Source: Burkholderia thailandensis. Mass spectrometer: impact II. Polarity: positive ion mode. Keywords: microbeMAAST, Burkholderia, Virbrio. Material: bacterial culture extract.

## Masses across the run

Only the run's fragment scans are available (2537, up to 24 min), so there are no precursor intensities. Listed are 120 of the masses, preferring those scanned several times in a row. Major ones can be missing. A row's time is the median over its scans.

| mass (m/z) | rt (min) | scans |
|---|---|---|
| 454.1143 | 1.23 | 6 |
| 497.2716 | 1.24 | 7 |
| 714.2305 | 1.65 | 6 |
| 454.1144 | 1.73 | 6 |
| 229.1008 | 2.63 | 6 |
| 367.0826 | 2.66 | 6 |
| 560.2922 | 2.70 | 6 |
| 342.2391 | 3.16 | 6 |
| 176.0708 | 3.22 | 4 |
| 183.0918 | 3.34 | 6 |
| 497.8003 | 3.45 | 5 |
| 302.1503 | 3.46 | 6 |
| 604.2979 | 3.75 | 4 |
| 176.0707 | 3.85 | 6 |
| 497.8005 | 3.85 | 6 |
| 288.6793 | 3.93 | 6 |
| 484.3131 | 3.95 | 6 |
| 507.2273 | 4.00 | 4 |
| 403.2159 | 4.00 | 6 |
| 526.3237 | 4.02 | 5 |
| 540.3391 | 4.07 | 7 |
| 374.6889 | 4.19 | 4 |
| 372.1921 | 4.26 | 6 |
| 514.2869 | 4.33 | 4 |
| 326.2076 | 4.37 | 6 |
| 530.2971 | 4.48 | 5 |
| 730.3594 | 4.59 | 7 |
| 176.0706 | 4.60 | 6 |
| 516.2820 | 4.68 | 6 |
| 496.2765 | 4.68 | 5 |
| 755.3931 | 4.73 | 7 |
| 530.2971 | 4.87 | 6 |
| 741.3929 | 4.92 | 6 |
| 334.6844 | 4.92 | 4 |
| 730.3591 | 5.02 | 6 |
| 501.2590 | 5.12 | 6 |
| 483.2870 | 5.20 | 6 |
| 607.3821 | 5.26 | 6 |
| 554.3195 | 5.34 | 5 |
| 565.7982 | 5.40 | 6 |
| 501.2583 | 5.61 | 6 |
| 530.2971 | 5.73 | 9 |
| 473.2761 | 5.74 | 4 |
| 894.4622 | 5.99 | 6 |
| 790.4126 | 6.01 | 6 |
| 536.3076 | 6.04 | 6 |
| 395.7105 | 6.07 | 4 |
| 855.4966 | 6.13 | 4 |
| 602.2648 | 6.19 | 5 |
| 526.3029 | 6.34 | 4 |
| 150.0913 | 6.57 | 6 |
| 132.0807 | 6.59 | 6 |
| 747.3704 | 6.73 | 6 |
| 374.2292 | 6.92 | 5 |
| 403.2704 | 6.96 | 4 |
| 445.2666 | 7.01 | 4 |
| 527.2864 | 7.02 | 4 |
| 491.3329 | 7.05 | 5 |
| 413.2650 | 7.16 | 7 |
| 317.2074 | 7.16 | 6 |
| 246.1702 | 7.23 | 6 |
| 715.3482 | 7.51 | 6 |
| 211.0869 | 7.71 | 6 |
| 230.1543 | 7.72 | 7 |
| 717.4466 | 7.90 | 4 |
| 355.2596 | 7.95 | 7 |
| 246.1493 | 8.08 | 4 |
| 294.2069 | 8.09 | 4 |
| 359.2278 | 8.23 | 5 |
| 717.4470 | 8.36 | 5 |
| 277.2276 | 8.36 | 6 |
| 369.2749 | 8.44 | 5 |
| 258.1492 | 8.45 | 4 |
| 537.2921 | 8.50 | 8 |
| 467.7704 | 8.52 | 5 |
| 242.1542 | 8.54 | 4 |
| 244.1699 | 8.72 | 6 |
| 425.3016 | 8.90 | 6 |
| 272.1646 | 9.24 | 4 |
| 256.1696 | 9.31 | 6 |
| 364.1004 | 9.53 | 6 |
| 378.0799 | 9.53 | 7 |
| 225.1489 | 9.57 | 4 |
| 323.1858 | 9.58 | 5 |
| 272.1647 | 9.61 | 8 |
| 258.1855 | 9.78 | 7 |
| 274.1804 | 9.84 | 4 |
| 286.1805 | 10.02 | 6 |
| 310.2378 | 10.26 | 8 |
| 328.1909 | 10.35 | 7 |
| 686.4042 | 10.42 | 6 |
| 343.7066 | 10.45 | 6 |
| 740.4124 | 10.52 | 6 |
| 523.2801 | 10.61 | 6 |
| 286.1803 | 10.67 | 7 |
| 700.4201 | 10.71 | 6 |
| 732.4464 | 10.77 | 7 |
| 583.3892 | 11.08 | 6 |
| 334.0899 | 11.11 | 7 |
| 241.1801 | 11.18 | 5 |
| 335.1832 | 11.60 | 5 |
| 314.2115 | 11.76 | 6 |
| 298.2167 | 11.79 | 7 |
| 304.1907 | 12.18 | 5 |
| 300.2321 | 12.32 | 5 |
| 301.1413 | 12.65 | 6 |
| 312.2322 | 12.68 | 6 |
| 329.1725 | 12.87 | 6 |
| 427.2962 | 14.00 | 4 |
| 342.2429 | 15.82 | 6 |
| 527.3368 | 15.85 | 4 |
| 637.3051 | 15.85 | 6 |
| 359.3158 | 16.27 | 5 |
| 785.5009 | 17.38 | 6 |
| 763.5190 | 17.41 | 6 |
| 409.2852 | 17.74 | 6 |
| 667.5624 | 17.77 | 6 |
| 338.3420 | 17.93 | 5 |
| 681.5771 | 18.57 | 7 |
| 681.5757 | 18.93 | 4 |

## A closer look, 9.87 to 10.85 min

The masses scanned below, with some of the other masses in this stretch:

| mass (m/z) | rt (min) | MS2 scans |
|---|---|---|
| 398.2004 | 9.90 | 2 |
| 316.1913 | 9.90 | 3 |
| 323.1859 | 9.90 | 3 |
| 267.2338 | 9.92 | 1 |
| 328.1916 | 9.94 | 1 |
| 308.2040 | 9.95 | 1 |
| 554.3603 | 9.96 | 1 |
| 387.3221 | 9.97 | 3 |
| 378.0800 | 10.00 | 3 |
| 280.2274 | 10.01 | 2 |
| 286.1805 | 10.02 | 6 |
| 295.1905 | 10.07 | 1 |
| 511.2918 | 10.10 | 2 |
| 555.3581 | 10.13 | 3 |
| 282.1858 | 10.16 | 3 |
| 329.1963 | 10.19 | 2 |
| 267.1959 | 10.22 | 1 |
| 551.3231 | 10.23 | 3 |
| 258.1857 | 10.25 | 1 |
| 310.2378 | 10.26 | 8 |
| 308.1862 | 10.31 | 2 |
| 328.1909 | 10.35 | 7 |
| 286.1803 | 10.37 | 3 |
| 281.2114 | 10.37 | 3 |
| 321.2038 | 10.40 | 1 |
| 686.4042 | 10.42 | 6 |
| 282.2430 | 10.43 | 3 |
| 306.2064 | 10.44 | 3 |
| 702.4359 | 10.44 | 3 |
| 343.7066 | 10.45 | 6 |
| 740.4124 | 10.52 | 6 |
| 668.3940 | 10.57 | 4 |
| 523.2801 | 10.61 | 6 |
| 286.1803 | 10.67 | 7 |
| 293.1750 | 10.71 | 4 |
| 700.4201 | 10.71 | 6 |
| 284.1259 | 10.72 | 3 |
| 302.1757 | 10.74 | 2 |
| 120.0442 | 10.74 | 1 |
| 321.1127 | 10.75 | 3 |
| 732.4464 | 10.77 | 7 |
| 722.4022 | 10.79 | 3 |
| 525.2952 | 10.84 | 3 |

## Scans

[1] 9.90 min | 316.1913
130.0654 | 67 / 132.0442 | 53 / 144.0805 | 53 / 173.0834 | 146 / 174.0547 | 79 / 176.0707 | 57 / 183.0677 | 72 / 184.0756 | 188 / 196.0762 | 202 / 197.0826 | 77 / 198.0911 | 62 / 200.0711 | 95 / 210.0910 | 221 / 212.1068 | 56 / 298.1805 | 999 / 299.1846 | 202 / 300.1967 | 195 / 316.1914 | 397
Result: Ion C19H26NO3+, likely [M+H]+ of C19H25NO3; structure open.
Assigned peaks:
  130.0654 C9H8N+ (C10H18O3 lost)
  132.0442 C8H6NO+ (C11H20O2 lost)
  144.0805 C10H10N+ (C9H16O3 lost)
  173.0834 C11H11NO+•
  174.0547 C10H8NO2+ (C9H18O lost)
  176.0707 C10H10NO2+ (C9H16O lost)
  184.0756 C12H10NO+ (C7H16O2 lost)
  198.0911 C13H12NO+ (C6H14O2 lost)
  200.0711 C12H10NO2+ (C7H16O lost)
  212.1068 C14H14NO+ (C5H12O2 lost)
  298.1805 C19H24NO2+ (H2O lost)
  316.1914 C19H26NO3+ (precursor)

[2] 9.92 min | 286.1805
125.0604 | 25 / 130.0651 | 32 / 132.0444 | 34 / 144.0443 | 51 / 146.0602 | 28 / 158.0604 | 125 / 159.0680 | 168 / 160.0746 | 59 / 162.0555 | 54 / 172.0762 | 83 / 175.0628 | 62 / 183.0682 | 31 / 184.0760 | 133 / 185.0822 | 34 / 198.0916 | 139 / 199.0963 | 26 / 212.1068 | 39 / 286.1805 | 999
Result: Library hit: CCCCCC=CCc1c(C)c(O)c2ccccc2[n+]1[O-]; C18H23NO2; [M+H]+.
Assigned peaks:
  130.0651 C9H8N+ (C9H16O2 lost)
  132.0444 C8H6NO+ (C10H18O lost)
  144.0443 C9H6NO+ (C9H18O lost)
  146.0602 C9H8NO+ (C9H16O lost)
  158.0604 C10H8NO+ (C8H16O lost)
  159.0680 C10H9NO+•
  162.0555 C9H8NO2+ (C9H16 lost)
  172.0762 C11H10NO+ (C7H14O lost)
  175.0628 C10H9NO2+•
  183.0682 C12H9NO+•
  184.0760 C12H10NO+ (C6H14O lost)
  198.0916 C13H12NO+ (C5H12O lost)
  212.1068 C14H14NO+ (C4H10O lost)
  286.1805 C18H24NO2+ (precursor)

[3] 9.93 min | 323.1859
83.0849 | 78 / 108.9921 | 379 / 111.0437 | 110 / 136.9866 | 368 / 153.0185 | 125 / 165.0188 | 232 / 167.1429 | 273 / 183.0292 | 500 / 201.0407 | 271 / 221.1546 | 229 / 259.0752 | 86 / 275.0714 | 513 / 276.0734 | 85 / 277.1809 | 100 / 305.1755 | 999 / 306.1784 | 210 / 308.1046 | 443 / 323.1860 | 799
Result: Ion C18H27O5+, likely [M+H]+ of C18H26O5; structure open.
Candidates for C18H26O5 [M+H]+, with the chance of each:
  CCCCCCCC=C(C)C(=O)c1cc(C(=O)CCO)oc1O (in silico) 11%
  not listed 89%
Assigned peaks:
  83.0849 C6H11+
  111.0437 C6H7O2+
  153.0185 C7H5O4+ (C11H22O lost)
  165.0188 C8H5O4+ (C10H22O lost)
  167.1429 C11H19O+ (C7H8O4 lost)
  183.0292 C8H7O5+ (C10H20 lost)
  221.1546 C14H21O2+ (C4H6O3 lost)
  305.1755 C18H25O4+ (H2O lost)
  323.1860 C18H27O5+ (precursor)

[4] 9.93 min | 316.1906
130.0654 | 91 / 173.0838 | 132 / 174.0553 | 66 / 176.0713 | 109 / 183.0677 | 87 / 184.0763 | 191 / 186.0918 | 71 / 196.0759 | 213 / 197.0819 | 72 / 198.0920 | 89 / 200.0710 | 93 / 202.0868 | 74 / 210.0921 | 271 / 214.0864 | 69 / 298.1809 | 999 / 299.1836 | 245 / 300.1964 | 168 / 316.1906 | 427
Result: Ion C19H26NO3+, likely [M+H]+ of C19H25NO3; structure open.
Assigned peaks:
  130.0654 C9H8N+ (C10H18O3 lost)
  173.0838 C11H11NO+•
  174.0553 C10H8NO2+ (C9H18O lost)
  176.0713 C10H10NO2+ (C9H16O lost)
  184.0763 C12H10NO+ (C7H16O2 lost)
  186.0918 C12H12NO+ (C7H14O2 lost)
  198.0920 C13H12NO+ (C6H14O2 lost)
  200.0710 C12H10NO2+ (C7H16O lost)
  202.0868 C12H12NO2+ (C7H14O lost)
  214.0864 C13H12NO2+ (C6H14O lost)
  298.1809 C19H24NO2+ (H2O lost)
  316.1906 C19H26NO3+ (precursor)

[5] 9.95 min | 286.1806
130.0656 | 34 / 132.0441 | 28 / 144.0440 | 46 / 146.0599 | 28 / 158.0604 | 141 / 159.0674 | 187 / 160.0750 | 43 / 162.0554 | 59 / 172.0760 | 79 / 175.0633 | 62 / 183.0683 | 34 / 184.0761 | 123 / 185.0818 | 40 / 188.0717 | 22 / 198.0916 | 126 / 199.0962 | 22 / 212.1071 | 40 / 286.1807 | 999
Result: [M+H]+ of C18H23NO2; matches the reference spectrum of CCCCCC=CCc1c(C)c(O)c2ccccc2[n+]1[O-].
Assigned peaks:
  130.0656 C9H8N+ (C9H16O2 lost)
  132.0441 C8H6NO+ (C10H18O lost)
  144.0440 C9H6NO+ (C9H18O lost)
  146.0599 C9H8NO+ (C9H16O lost)
  158.0604 C10H8NO+ (C8H16O lost)
  159.0674 C10H9NO+•
  160.0750 C10H10NO+ (C8H14O lost)
  162.0554 C9H8NO2+ (C9H16 lost)
  172.0760 C11H10NO+ (C7H14O lost)
  175.0633 C10H9NO2+•
  183.0683 C12H9NO+•
  184.0761 C12H10NO+ (C6H14O lost)
  198.0916 C13H12NO+ (C5H12O lost)
  212.1071 C14H14NO+ (C4H10O lost)
  286.1807 C18H24NO2+ (precursor)

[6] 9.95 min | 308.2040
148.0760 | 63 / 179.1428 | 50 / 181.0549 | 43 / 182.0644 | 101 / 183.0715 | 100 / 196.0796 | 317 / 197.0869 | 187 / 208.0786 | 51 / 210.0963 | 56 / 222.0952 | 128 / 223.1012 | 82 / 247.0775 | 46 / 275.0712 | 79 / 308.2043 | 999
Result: Tentative formulas, best first: C18H30NOS+, score 0.63. The first would be C18H29NOS as [M+H]+. Under C18H30NOS+: fragments: 222.0952 C12H16NOS+, 208.0786 C11H14NOS+, 196.0796 C10H14NOS+, 182.0644 C9H12NOS+, 179.1428 C12H19O+, 148.0760 C9H10NO+.

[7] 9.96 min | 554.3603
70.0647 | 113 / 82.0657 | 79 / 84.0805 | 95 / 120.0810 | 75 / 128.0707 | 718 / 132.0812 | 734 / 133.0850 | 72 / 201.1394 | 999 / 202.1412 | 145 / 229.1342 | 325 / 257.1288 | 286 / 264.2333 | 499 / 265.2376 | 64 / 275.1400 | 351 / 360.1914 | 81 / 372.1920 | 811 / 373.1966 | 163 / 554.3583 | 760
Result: By mass alone: 132.0812 C9H10N+, 128.0707 C6H10NO2+, 120.0810 C8H10N+, 84.0805 C5H10N+, 82.0657 C5H8N+, 70.0647 C4H8N+.

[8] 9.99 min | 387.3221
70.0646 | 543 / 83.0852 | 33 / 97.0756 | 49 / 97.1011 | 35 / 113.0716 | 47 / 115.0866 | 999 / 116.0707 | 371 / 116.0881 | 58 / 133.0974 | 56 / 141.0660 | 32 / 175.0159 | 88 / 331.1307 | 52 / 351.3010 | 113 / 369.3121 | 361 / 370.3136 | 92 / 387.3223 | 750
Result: Level 3: C21H42N2O4 | [M+H]+ | 3-hydroxyhexadecanoyl ornithine or isomer | CCCCCCCCCCCCCC(O)CC(=O)NC(CCCN)C(=O)O Ambiguous: (3-hydroxypentadecanoyl)lysine fits too.
Assigned peaks:
  70.0646 C4H8N+
  83.0852 C6H11+
  97.1011 C7H13+
  113.0716 C5H9N2O+
  115.0866 C5H11N2O+
  116.0707 C5H10NO2+
  133.0974 C5H13N2O2+
  351.3010 C21H39N2O2+ (2 H2O lost)
  369.3121 C21H41N2O3+ (H2O lost)
  387.3223 C21H43N2O4+ (precursor)

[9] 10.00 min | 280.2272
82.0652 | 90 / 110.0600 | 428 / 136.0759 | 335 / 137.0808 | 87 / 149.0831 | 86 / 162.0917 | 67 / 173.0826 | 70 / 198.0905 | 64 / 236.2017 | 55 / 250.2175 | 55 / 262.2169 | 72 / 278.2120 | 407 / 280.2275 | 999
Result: Composition C17H30NO2+; not identified further.
Assigned peaks:
  82.0652 C5H8N+ (C12H22O2 lost)
  110.0600 C6H8NO+ (C11H22O lost)
  136.0759 C8H10NO+ (C9H20O lost)
  149.0831 C9H11NO+•
  236.2017 C15H26NO+ (C2H4O lost)
  262.2169 C17H28NO+ (H2O lost)
  280.2275 C17H30NO2+ (precursor)

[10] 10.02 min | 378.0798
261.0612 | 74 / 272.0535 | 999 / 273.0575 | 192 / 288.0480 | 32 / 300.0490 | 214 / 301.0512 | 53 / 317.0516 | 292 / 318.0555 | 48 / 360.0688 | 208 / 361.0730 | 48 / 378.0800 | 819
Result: Formula C15H17NO9 ([M+Na]+), rings plus double bonds: 8. No structure assigned.
Assigned peaks:
  261.0612 C10H13O8+ (C5H4NNaO lost)
  272.0535 C12H11NNaO5+ (C3H6O4 lost)
  300.0490 C13H11NNaO6+ (C2H6O3 lost)
  317.0516 C13H12NNaO7+•
  360.0688 C15H15NNaO8+ (H2O lost)
  378.0800 C15H17NNaO9+ (precursor)

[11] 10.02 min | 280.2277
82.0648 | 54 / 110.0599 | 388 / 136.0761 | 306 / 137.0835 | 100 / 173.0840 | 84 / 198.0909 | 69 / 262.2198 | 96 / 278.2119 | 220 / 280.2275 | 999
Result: Composition C17H30NO2+; not identified further.
Assigned peaks:
  82.0648 C5H8N+ (C12H22O2 lost)
  110.0599 C6H8NO+ (C11H22O lost)
  136.0761 C8H10NO+ (C9H20O lost)
  137.0835 C8H11NO+•
  280.2275 C17H30NO2+ (precursor)

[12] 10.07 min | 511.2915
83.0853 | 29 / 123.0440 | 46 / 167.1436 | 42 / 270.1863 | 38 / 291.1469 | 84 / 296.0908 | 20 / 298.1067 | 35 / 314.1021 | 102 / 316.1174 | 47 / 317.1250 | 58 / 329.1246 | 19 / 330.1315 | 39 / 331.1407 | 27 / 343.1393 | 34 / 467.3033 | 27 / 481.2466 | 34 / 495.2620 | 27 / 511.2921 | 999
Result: By mass alone: 167.1436 C11H19O+, 123.0440 C7H7O2+, 83.0853 C6H11+. Tentative formulas, best first: C28H39N4O5+, score 0.28.

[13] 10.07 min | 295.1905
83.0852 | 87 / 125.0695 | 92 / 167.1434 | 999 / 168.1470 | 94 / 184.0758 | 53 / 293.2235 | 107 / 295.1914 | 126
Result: Ion formula probably C17H27O4+.
Assigned peaks:
  83.0852 C6H11+
  167.1434 C11H19O+ (C6H8O3 lost)
  295.1914 C17H27O4+ (precursor)

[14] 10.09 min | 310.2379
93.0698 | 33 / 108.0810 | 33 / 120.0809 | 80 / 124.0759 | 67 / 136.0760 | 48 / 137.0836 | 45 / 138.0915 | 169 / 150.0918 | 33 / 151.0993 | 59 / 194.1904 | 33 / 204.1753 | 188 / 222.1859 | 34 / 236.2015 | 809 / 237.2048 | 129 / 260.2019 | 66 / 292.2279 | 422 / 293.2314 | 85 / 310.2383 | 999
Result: Composition C18H32NO3+; not identified further.
Assigned peaks:
  93.0698 C7H9+
  108.0810 C7H10N+
  120.0809 C8H10N+ (C10H22O3 lost)
  124.0759 C7H10NO+ (C11H22O2 lost)
  136.0760 C8H10NO+ (C10H22O2 lost)
  138.0915 C8H12NO+ (C10H20O2 lost)
  150.0918 C9H12NO+ (C9H20O2 lost)
  194.1904 C13H24N+ (C5H8O3 lost)
  204.1753 C14H22N+ (C4H10O3 lost)
  222.1859 C14H24NO+ (C4H8O2 lost)
  236.2015 C15H26NO+ (C3H6O2 lost)
  292.2279 C18H30NO2+ (H2O lost)
  310.2383 C18H32NO3+ (precursor)

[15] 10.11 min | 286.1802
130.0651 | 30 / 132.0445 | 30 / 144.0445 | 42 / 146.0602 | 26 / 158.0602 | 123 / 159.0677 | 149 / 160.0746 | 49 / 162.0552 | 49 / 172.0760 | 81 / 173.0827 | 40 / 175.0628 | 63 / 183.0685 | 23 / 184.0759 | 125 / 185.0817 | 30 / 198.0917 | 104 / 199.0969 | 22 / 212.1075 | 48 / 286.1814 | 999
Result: Level 2: C18H23NO2 | [M+H]+ | CCCCCC=CCc1c(C)c(O)c2ccccc2[n+]1[O-].
Assigned peaks:
  130.0651 C9H8N+ (C9H16O2 lost)
  132.0445 C8H6NO+ (C10H18O lost)
  144.0445 C9H6NO+ (C9H18O lost)
  146.0602 C9H8NO+ (C9H16O lost)
  158.0602 C10H8NO+ (C8H16O lost)
  159.0677 C10H9NO+•
  162.0552 C9H8NO2+ (C9H16 lost)
  172.0760 C11H10NO+ (C7H14O lost)
  173.0827 C11H11NO+•
  175.0628 C10H9NO2+•
  183.0685 C12H9NO+•
  184.0759 C12H10NO+ (C6H14O lost)
  198.0917 C13H12NO+ (C5H12O lost)
  212.1075 C14H14NO+ (C4H10O lost)
  286.1814 C18H24NO2+ (precursor)

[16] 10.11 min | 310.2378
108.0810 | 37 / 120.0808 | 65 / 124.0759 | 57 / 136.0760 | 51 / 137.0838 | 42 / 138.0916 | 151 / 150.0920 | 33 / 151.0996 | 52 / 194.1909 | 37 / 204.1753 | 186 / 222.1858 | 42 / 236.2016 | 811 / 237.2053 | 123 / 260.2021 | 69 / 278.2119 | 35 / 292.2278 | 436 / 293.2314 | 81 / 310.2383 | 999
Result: Composition C18H32NO3+; not identified further.
Assigned peaks:
  108.0810 C7H10N+
  120.0808 C8H10N+ (C10H22O3 lost)
  124.0759 C7H10NO+ (C11H22O2 lost)
  136.0760 C8H10NO+ (C10H22O2 lost)
  138.0916 C8H12NO+ (C10H20O2 lost)
  150.0920 C9H12NO+ (C9H20O2 lost)
  194.1909 C13H24N+ (C5H8O3 lost)
  204.1753 C14H22N+ (C4H10O3 lost)
  222.1858 C14H24NO+ (C4H8O2 lost)
  236.2016 C15H26NO+ (C3H6O2 lost)
  278.2119 C17H28NO2+ (CH4O lost)
  292.2278 C18H30NO2+ (H2O lost)
  310.2383 C18H32NO3+ (precursor)

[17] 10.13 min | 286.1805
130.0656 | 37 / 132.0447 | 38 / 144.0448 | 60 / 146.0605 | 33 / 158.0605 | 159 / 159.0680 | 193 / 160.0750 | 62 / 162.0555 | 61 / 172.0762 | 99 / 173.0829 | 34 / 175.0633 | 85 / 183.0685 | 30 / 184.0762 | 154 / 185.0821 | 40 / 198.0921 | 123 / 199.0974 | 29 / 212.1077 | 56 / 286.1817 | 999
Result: [M+H]+ of C18H23NO2; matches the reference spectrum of CCCCCC=CCc1c(C)c(O)c2ccccc2[n+]1[O-].
Assigned peaks:
  130.0656 C9H8N+ (C9H16O2 lost)
  132.0447 C8H6NO+ (C10H18O lost)
  144.0448 C9H6NO+ (C9H18O lost)
  146.0605 C9H8NO+ (C9H16O lost)
  158.0605 C10H8NO+ (C8H16O lost)
  159.0680 C10H9NO+•
  160.0750 C10H10NO+ (C8H14O lost)
  162.0555 C9H8NO2+ (C9H16 lost)
  172.0762 C11H10NO+ (C7H14O lost)
  173.0829 C11H11NO+•
  175.0633 C10H9NO2+•
  183.0685 C12H9NO+•
  184.0762 C12H10NO+ (C6H14O lost)
  198.0921 C13H12NO+ (C5H12O lost)
  212.1077 C14H14NO+ (C4H10O lost)
  286.1817 C18H24NO2+ (precursor)

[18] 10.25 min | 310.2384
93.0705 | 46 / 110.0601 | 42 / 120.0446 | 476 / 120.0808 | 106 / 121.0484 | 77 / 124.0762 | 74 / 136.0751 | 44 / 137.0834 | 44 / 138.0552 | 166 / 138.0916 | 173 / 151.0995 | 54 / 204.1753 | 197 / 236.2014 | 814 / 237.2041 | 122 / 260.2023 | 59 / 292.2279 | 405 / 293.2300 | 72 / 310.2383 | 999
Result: Composition C18H32NO3+; not identified further.
Assigned peaks:
  93.0705 C7H9+
  110.0601 C6H8NO+
  120.0446 C7H6NO+
  120.0808 C8H10N+ (C10H22O3 lost)
  124.0762 C7H10NO+ (C11H22O2 lost)
  136.0751 C8H10NO+ (C10H22O2 lost)
  138.0552 C7H8NO2+ (C11H24O lost)
  138.0916 C8H12NO+ (C10H20O2 lost)
  204.1753 C14H22N+ (C4H10O3 lost)
  236.2014 C15H26NO+ (C3H6O2 lost)
  292.2279 C18H30NO2+ (H2O lost)
  310.2383 C18H32NO3+ (precursor)

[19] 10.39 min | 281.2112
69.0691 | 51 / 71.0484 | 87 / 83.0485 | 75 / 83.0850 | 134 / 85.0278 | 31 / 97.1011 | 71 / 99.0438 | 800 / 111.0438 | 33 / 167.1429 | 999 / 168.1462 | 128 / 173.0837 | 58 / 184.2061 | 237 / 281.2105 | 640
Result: Composition C17H29O3+; not identified further.
Assigned peaks:
  69.0691 C5H9+
  71.0484 C4H7O+
  83.0485 C5H7O+ (C12H22O2 lost)
  83.0850 C6H11+ (C11H18O3 lost)
  97.1011 C7H13+ (C10H16O3 lost)
  99.0438 C5H7O2+ (C12H22O lost)
  167.1429 C11H19O+ (C6H10O2 lost)
  281.2105 C17H29O3+ (precursor)

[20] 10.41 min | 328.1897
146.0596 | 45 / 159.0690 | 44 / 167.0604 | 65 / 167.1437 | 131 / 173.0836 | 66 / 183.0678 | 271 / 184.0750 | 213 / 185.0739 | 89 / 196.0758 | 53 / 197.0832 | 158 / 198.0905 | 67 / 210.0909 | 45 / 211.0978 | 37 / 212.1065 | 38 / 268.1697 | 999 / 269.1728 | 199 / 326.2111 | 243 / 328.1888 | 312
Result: Composition C20H26NO3+; not identified further. Class: Quinolines and derivatives.
Assigned peaks:
  146.0596 C9H8NO+ (C11H18O2 lost)
  167.1437 C11H19O+ (C9H7NO2 lost)
  183.0678 C12H9NO+•
  184.0750 C12H10NO+ (C8H16O2 lost)
  196.0758 C13H10NO+ (C7H16O2 lost)
  197.0832 C13H11NO+•
  198.0905 C13H12NO+ (C7H14O2 lost)
  210.0909 C14H12NO+ (C6H14O2 lost)
  268.1697 C18H22NO+ (C2H4O2 lost)
  328.1888 C20H26NO3+ (precursor)

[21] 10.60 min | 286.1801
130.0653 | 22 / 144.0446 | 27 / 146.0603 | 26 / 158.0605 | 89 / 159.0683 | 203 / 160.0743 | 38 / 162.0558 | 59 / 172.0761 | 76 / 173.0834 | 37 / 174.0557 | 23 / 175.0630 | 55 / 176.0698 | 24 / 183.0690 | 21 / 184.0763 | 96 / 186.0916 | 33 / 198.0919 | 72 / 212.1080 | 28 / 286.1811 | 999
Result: [M+H]+ of C18H23NO2; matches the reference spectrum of CCCCCC=CCc1c(C)c(O)c2ccccc2[n+]1[O-].
Assigned peaks:
  130.0653 C9H8N+ (C9H16O2 lost)
  144.0446 C9H6NO+ (C9H18O lost)
  146.0603 C9H8NO+ (C9H16O lost)
  158.0605 C10H8NO+ (C8H16O lost)
  159.0683 C10H9NO+•
  162.0558 C9H8NO2+ (C9H16 lost)
  172.0761 C11H10NO+ (C7H14O lost)
  173.0834 C11H11NO+•
  174.0557 C10H8NO2+ (*c1c(C)c(O)c2ccccc2[n+]1[O-])
  175.0630 C10H9NO2+•
  176.0698 C10H10NO2+ (*c1c(C)c(O)c2ccccc2[n+]1[O-])
  184.0763 C12H10NO+ (C6H14O lost)
  186.0916 C12H12NO+ (C6H12O lost)
  198.0919 C13H12NO+ (C5H12O lost)
  286.1811 C18H24NO2+ (precursor)

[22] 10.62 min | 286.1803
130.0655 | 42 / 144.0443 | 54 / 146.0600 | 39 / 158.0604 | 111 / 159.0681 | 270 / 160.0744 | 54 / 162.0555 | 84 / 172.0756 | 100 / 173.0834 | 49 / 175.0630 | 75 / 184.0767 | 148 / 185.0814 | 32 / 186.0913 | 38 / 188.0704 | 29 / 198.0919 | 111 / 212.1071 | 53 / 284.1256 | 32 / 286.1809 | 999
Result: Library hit: CCCCCC=CCc1c(C)c(O)c2ccccc2[n+]1[O-]; C18H23NO2; [M+H]+.
Assigned peaks:
  130.0655 C9H8N+ (C9H16O2 lost)
  144.0443 C9H6NO+ (C9H18O lost)
  146.0600 C9H8NO+ (C9H16O lost)
  158.0604 C10H8NO+ (C8H16O lost)
  159.0681 C10H9NO+•
  162.0555 C9H8NO2+ (C9H16 lost)
  172.0756 C11H10NO+ (C7H14O lost)
  173.0834 C11H11NO+•
  175.0630 C10H9NO2+•
  186.0913 C12H12NO+ (C6H12O lost)
  188.0704 C11H10NO2+ (*Cc1c(C)c(O)c2ccccc2[n+]1[O-])
  198.0919 C13H12NO+ (C5H12O lost)
  212.1071 C14H14NO+ (C4H10O lost)
  286.1809 C18H24NO2+ (precursor)

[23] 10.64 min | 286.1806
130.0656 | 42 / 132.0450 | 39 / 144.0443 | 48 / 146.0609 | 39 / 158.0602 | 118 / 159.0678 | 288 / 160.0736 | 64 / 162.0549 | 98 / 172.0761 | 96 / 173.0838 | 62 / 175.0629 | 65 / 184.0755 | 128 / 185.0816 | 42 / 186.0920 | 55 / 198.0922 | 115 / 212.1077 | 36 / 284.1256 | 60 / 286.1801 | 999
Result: C18H23NO2, [M+H]+, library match (level 2). SMILES CCCCCC=CCc1c(C)c(O)c2ccccc2[n+]1[O-] Isomers are not excluded.
Assigned peaks:
  130.0656 C9H8N+ (C9H16O2 lost)
  132.0450 C8H6NO+ (C10H18O lost)
  144.0443 C9H6NO+ (C9H18O lost)
  146.0609 C9H8NO+ (C9H16O lost)
  158.0602 C10H8NO+ (C8H16O lost)
  159.0678 C10H9NO+•
  162.0549 C9H8NO2+ (C9H16 lost)
  172.0761 C11H10NO+ (C7H14O lost)
  173.0838 C11H11NO+•
  175.0629 C10H9NO2+•
  184.0755 C12H10NO+ (C6H14O lost)
  186.0920 C12H12NO+ (C6H12O lost)
  198.0922 C13H12NO+ (C5H12O lost)
  212.1077 C14H14NO+ (C4H10O lost)
  286.1801 C18H24NO2+ (precursor)

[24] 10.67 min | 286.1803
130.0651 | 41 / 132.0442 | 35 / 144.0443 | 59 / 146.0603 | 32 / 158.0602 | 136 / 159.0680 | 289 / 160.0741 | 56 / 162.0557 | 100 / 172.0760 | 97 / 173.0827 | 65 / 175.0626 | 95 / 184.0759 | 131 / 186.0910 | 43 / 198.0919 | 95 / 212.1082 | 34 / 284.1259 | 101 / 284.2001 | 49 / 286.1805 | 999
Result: C18H23NO2, [M+H]+, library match (level 2). SMILES CCCCCC=CCc1c(C)c(O)c2ccccc2[n+]1[O-] Regioisomers cannot be ruled out by MS2.
Assigned peaks:
  130.0651 C9H8N+ (C9H16O2 lost)
  132.0442 C8H6NO+ (C10H18O lost)
  144.0443 C9H6NO+ (C9H18O lost)
  146.0603 C9H8NO+ (C9H16O lost)
  158.0602 C10H8NO+ (C8H16O lost)
  159.0680 C10H9NO+•
  162.0557 C9H8NO2+ (C9H16 lost)
  172.0760 C11H10NO+ (C7H14O lost)
  173.0827 C11H11NO+•
  175.0626 C10H9NO2+•
  184.0759 C12H10NO+ (C6H14O lost)
  186.0910 C12H12NO+ (C6H12O lost)
  198.0919 C13H12NO+ (C5H12O lost)
  286.1805 C18H24NO2+ (precursor)

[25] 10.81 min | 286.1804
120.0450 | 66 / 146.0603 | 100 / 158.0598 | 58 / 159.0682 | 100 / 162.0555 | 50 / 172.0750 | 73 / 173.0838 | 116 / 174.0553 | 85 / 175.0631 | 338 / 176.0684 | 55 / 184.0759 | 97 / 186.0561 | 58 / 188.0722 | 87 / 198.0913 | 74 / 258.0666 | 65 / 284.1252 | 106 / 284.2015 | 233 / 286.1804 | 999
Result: Ion C18H24NO2+, likely [M+H]+ of C18H23NO2; structure open. Class: Quinolines and derivatives.
Candidates for C18H23NO2 [M+H]+, with the chance of each:
  1-hydroxy-2-(non-1-en-1-yl)quinolin-4-one, CCCCCCCC=Cc1cc(=O)c2ccccc2n1O 40%
  1-hydroxy-3-methyl-2-[(E)-oct-2-enyl]quinolin-4-one, CCCCCC=CCc1c(C)c(=O)c2ccccc2n1O 18%
  not listed 42%
Assigned peaks:
  120.0450 C7H6NO+ (C11H18O lost)
  146.0603 C9H8NO+ (C9H16O lost)
  158.0598 C10H8NO+ (C8H16O lost)
  159.0682 C10H9NO+•
  162.0555 C9H8NO2+ (C9H16 lost)
  172.0750 C11H10NO+ (C7H14O lost)
  173.0838 C11H11NO+•
  174.0553 C10H8NO2+ (C8H16 lost)
  175.0631 C10H9NO2+•
  184.0759 C12H10NO+ (C6H14O lost)
  198.0913 C13H12NO+ (C5H12O lost)
  286.1804 C18H24NO2+ (precursor)

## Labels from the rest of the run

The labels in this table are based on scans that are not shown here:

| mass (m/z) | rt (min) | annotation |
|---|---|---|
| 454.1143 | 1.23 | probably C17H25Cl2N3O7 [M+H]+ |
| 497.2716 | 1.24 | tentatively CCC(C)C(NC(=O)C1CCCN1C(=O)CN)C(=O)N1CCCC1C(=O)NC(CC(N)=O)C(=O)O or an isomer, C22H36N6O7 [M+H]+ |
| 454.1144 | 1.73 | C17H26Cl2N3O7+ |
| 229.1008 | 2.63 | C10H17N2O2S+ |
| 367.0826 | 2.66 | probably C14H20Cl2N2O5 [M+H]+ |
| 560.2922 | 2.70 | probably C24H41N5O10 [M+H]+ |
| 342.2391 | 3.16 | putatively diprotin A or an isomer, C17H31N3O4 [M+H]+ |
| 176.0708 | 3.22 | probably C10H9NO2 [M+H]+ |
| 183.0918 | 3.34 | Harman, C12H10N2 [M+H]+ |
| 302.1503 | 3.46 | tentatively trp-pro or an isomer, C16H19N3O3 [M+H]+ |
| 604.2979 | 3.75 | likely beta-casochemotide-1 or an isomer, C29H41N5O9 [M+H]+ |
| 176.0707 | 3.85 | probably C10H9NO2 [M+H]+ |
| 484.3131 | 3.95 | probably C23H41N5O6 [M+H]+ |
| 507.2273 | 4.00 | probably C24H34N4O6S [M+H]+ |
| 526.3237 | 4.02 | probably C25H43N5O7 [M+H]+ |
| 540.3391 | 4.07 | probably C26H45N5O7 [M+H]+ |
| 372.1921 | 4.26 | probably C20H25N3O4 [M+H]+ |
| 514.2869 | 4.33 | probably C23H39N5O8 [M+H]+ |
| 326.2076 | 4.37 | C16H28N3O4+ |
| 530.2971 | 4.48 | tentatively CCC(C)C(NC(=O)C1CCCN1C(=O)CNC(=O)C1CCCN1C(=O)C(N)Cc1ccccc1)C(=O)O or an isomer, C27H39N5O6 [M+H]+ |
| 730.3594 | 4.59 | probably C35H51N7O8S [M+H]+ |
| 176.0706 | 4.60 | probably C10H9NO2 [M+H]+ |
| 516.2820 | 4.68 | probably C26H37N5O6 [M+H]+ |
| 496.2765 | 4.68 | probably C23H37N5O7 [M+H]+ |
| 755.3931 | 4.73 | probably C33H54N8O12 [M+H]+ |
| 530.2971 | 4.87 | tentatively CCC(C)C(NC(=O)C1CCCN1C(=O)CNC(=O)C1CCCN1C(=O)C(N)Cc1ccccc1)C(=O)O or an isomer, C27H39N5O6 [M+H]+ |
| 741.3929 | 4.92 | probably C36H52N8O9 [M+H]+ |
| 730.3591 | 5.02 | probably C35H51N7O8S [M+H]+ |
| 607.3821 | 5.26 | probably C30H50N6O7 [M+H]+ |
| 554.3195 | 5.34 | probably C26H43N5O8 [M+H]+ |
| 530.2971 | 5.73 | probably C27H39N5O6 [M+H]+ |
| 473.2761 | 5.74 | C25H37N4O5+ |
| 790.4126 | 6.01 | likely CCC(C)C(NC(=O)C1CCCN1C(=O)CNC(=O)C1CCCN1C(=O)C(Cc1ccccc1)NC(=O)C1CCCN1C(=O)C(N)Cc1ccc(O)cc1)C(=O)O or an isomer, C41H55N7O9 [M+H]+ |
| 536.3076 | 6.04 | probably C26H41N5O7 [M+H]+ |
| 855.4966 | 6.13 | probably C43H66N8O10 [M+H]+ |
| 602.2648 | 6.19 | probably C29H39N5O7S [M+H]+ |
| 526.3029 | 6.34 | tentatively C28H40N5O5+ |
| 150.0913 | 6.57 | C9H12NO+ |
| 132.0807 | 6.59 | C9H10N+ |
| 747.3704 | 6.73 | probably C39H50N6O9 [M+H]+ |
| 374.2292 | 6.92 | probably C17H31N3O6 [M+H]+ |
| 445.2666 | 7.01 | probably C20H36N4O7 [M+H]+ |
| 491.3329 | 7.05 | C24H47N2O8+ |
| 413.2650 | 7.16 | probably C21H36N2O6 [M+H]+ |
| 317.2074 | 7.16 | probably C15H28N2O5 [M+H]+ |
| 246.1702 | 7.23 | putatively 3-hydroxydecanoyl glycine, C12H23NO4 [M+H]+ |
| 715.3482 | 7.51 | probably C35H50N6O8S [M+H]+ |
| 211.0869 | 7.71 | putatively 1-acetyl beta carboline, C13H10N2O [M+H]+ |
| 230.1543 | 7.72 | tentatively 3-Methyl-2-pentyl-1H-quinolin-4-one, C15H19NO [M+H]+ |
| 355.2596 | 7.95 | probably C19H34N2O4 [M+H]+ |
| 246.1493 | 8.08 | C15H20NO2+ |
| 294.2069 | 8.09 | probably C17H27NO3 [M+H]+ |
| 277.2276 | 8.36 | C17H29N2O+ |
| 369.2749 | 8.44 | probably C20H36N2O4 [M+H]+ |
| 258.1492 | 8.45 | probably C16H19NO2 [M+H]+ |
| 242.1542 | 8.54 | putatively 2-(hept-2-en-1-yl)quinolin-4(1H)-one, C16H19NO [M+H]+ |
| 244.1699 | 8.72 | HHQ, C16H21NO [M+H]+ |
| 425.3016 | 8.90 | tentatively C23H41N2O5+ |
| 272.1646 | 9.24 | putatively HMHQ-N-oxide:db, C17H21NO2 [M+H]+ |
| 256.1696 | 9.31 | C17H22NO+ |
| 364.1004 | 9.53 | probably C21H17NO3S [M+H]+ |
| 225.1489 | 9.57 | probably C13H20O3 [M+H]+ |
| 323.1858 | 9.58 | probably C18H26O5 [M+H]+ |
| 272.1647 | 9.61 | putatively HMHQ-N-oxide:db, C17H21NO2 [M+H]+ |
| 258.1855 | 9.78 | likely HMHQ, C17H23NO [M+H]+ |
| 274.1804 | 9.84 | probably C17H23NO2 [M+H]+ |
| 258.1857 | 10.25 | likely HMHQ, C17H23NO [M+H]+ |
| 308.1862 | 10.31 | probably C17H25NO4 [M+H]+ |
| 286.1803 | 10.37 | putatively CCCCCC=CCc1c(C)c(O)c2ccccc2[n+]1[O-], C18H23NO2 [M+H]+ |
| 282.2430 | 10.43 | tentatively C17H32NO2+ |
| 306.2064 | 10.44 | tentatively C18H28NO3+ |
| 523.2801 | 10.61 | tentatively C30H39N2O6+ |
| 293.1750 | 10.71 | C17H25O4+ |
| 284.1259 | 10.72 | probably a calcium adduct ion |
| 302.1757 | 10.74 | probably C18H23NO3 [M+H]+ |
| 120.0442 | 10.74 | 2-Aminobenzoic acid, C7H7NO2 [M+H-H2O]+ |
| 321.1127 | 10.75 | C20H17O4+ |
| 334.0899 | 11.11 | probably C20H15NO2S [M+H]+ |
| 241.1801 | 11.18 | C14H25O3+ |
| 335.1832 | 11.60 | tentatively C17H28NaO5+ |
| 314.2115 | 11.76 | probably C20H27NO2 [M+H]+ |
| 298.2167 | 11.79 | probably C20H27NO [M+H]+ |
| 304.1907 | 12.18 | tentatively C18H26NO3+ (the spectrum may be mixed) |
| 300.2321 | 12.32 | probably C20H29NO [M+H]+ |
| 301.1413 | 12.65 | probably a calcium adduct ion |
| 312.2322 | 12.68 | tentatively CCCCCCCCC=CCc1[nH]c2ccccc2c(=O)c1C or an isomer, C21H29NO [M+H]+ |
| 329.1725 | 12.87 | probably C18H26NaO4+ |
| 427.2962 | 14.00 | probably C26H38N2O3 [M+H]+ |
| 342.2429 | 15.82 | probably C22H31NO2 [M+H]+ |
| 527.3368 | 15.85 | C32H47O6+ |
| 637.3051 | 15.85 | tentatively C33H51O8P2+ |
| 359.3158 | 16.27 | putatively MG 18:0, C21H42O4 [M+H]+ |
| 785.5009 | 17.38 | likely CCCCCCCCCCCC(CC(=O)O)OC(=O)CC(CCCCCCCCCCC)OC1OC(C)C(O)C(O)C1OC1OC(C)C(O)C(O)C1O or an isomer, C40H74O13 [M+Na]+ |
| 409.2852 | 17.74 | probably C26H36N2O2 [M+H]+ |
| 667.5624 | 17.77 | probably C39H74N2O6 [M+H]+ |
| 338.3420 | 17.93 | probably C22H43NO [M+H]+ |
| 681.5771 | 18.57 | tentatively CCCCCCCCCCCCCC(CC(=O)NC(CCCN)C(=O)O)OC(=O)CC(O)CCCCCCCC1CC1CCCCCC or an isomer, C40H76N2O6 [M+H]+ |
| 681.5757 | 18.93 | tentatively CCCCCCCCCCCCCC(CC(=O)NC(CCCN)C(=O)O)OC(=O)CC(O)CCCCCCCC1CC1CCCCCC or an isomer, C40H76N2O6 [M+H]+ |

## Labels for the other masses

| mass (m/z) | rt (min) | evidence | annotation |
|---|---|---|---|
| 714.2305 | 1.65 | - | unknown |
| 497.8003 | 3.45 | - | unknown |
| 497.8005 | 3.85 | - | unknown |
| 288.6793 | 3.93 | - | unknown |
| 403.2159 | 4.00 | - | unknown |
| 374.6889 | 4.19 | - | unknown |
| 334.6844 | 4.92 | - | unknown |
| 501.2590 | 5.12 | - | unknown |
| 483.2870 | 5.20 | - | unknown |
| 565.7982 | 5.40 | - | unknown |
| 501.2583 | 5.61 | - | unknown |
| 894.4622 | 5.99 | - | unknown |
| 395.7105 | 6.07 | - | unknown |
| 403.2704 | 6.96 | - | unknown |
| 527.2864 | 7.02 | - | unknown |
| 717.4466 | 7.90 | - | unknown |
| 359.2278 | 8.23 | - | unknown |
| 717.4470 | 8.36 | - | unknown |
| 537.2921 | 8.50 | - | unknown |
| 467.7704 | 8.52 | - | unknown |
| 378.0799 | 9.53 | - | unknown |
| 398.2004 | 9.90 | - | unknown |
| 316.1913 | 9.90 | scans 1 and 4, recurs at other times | probably C19H25NO3 [M+H]+ (perhaps background, or a peak's tail) |
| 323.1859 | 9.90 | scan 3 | probably C18H26O5 [M+H]+ |
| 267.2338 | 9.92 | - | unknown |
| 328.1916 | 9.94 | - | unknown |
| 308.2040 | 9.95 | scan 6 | unknown |
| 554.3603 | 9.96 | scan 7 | unknown |
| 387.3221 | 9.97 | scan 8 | tentatively 3-hydroxyhexadecanoyl ornithine or an isomer, C21H42N2O4 [M+H]+ |
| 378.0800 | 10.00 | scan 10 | probably C15H17NO9 [M+Na]+ |
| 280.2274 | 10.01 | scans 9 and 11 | C17H30NO2+ |
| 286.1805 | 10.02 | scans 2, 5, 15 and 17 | putatively CCCCCC=CCc1c(C)c(O)c2ccccc2[n+]1[O-], C18H23NO2 [M+H]+ |
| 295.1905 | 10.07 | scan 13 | tentatively C17H27O4+ |
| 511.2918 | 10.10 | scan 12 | unknown |
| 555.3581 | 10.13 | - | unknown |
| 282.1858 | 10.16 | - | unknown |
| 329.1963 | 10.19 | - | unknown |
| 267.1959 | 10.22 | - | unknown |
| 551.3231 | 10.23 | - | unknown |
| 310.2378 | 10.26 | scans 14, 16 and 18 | C18H32NO3+ |
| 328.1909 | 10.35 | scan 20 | C20H26NO3+ |
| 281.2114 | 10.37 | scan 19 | C17H29O3+ |
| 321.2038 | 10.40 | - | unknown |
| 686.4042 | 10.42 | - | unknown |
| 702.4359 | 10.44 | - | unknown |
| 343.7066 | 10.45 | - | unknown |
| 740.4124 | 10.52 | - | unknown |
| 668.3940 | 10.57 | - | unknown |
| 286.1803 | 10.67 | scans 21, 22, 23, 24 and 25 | putatively CCCCCC=CCc1c(C)c(O)c2ccccc2[n+]1[O-], C18H23NO2 [M+H]+ |
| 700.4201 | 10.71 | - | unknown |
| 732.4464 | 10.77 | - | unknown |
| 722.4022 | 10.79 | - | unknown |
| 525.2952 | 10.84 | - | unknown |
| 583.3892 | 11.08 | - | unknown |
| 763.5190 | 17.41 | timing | probably [M+H]+ of the molecule that gives 785.5009 (C40H74O13) |

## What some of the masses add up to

- At 17.38 min, 2 masses probably come from one molecule, likely CCCCCCCCCCCC(CC(=O)O)OC(=O)CC(CCCCCCCCCCC)OC1OC(C)C(O)C(O)C1OC1OC(C)C(O)C(O)C1O or an isomer (C40H74O13): 785.5009 [M+Na]+ and 763.5190 [M+H]+.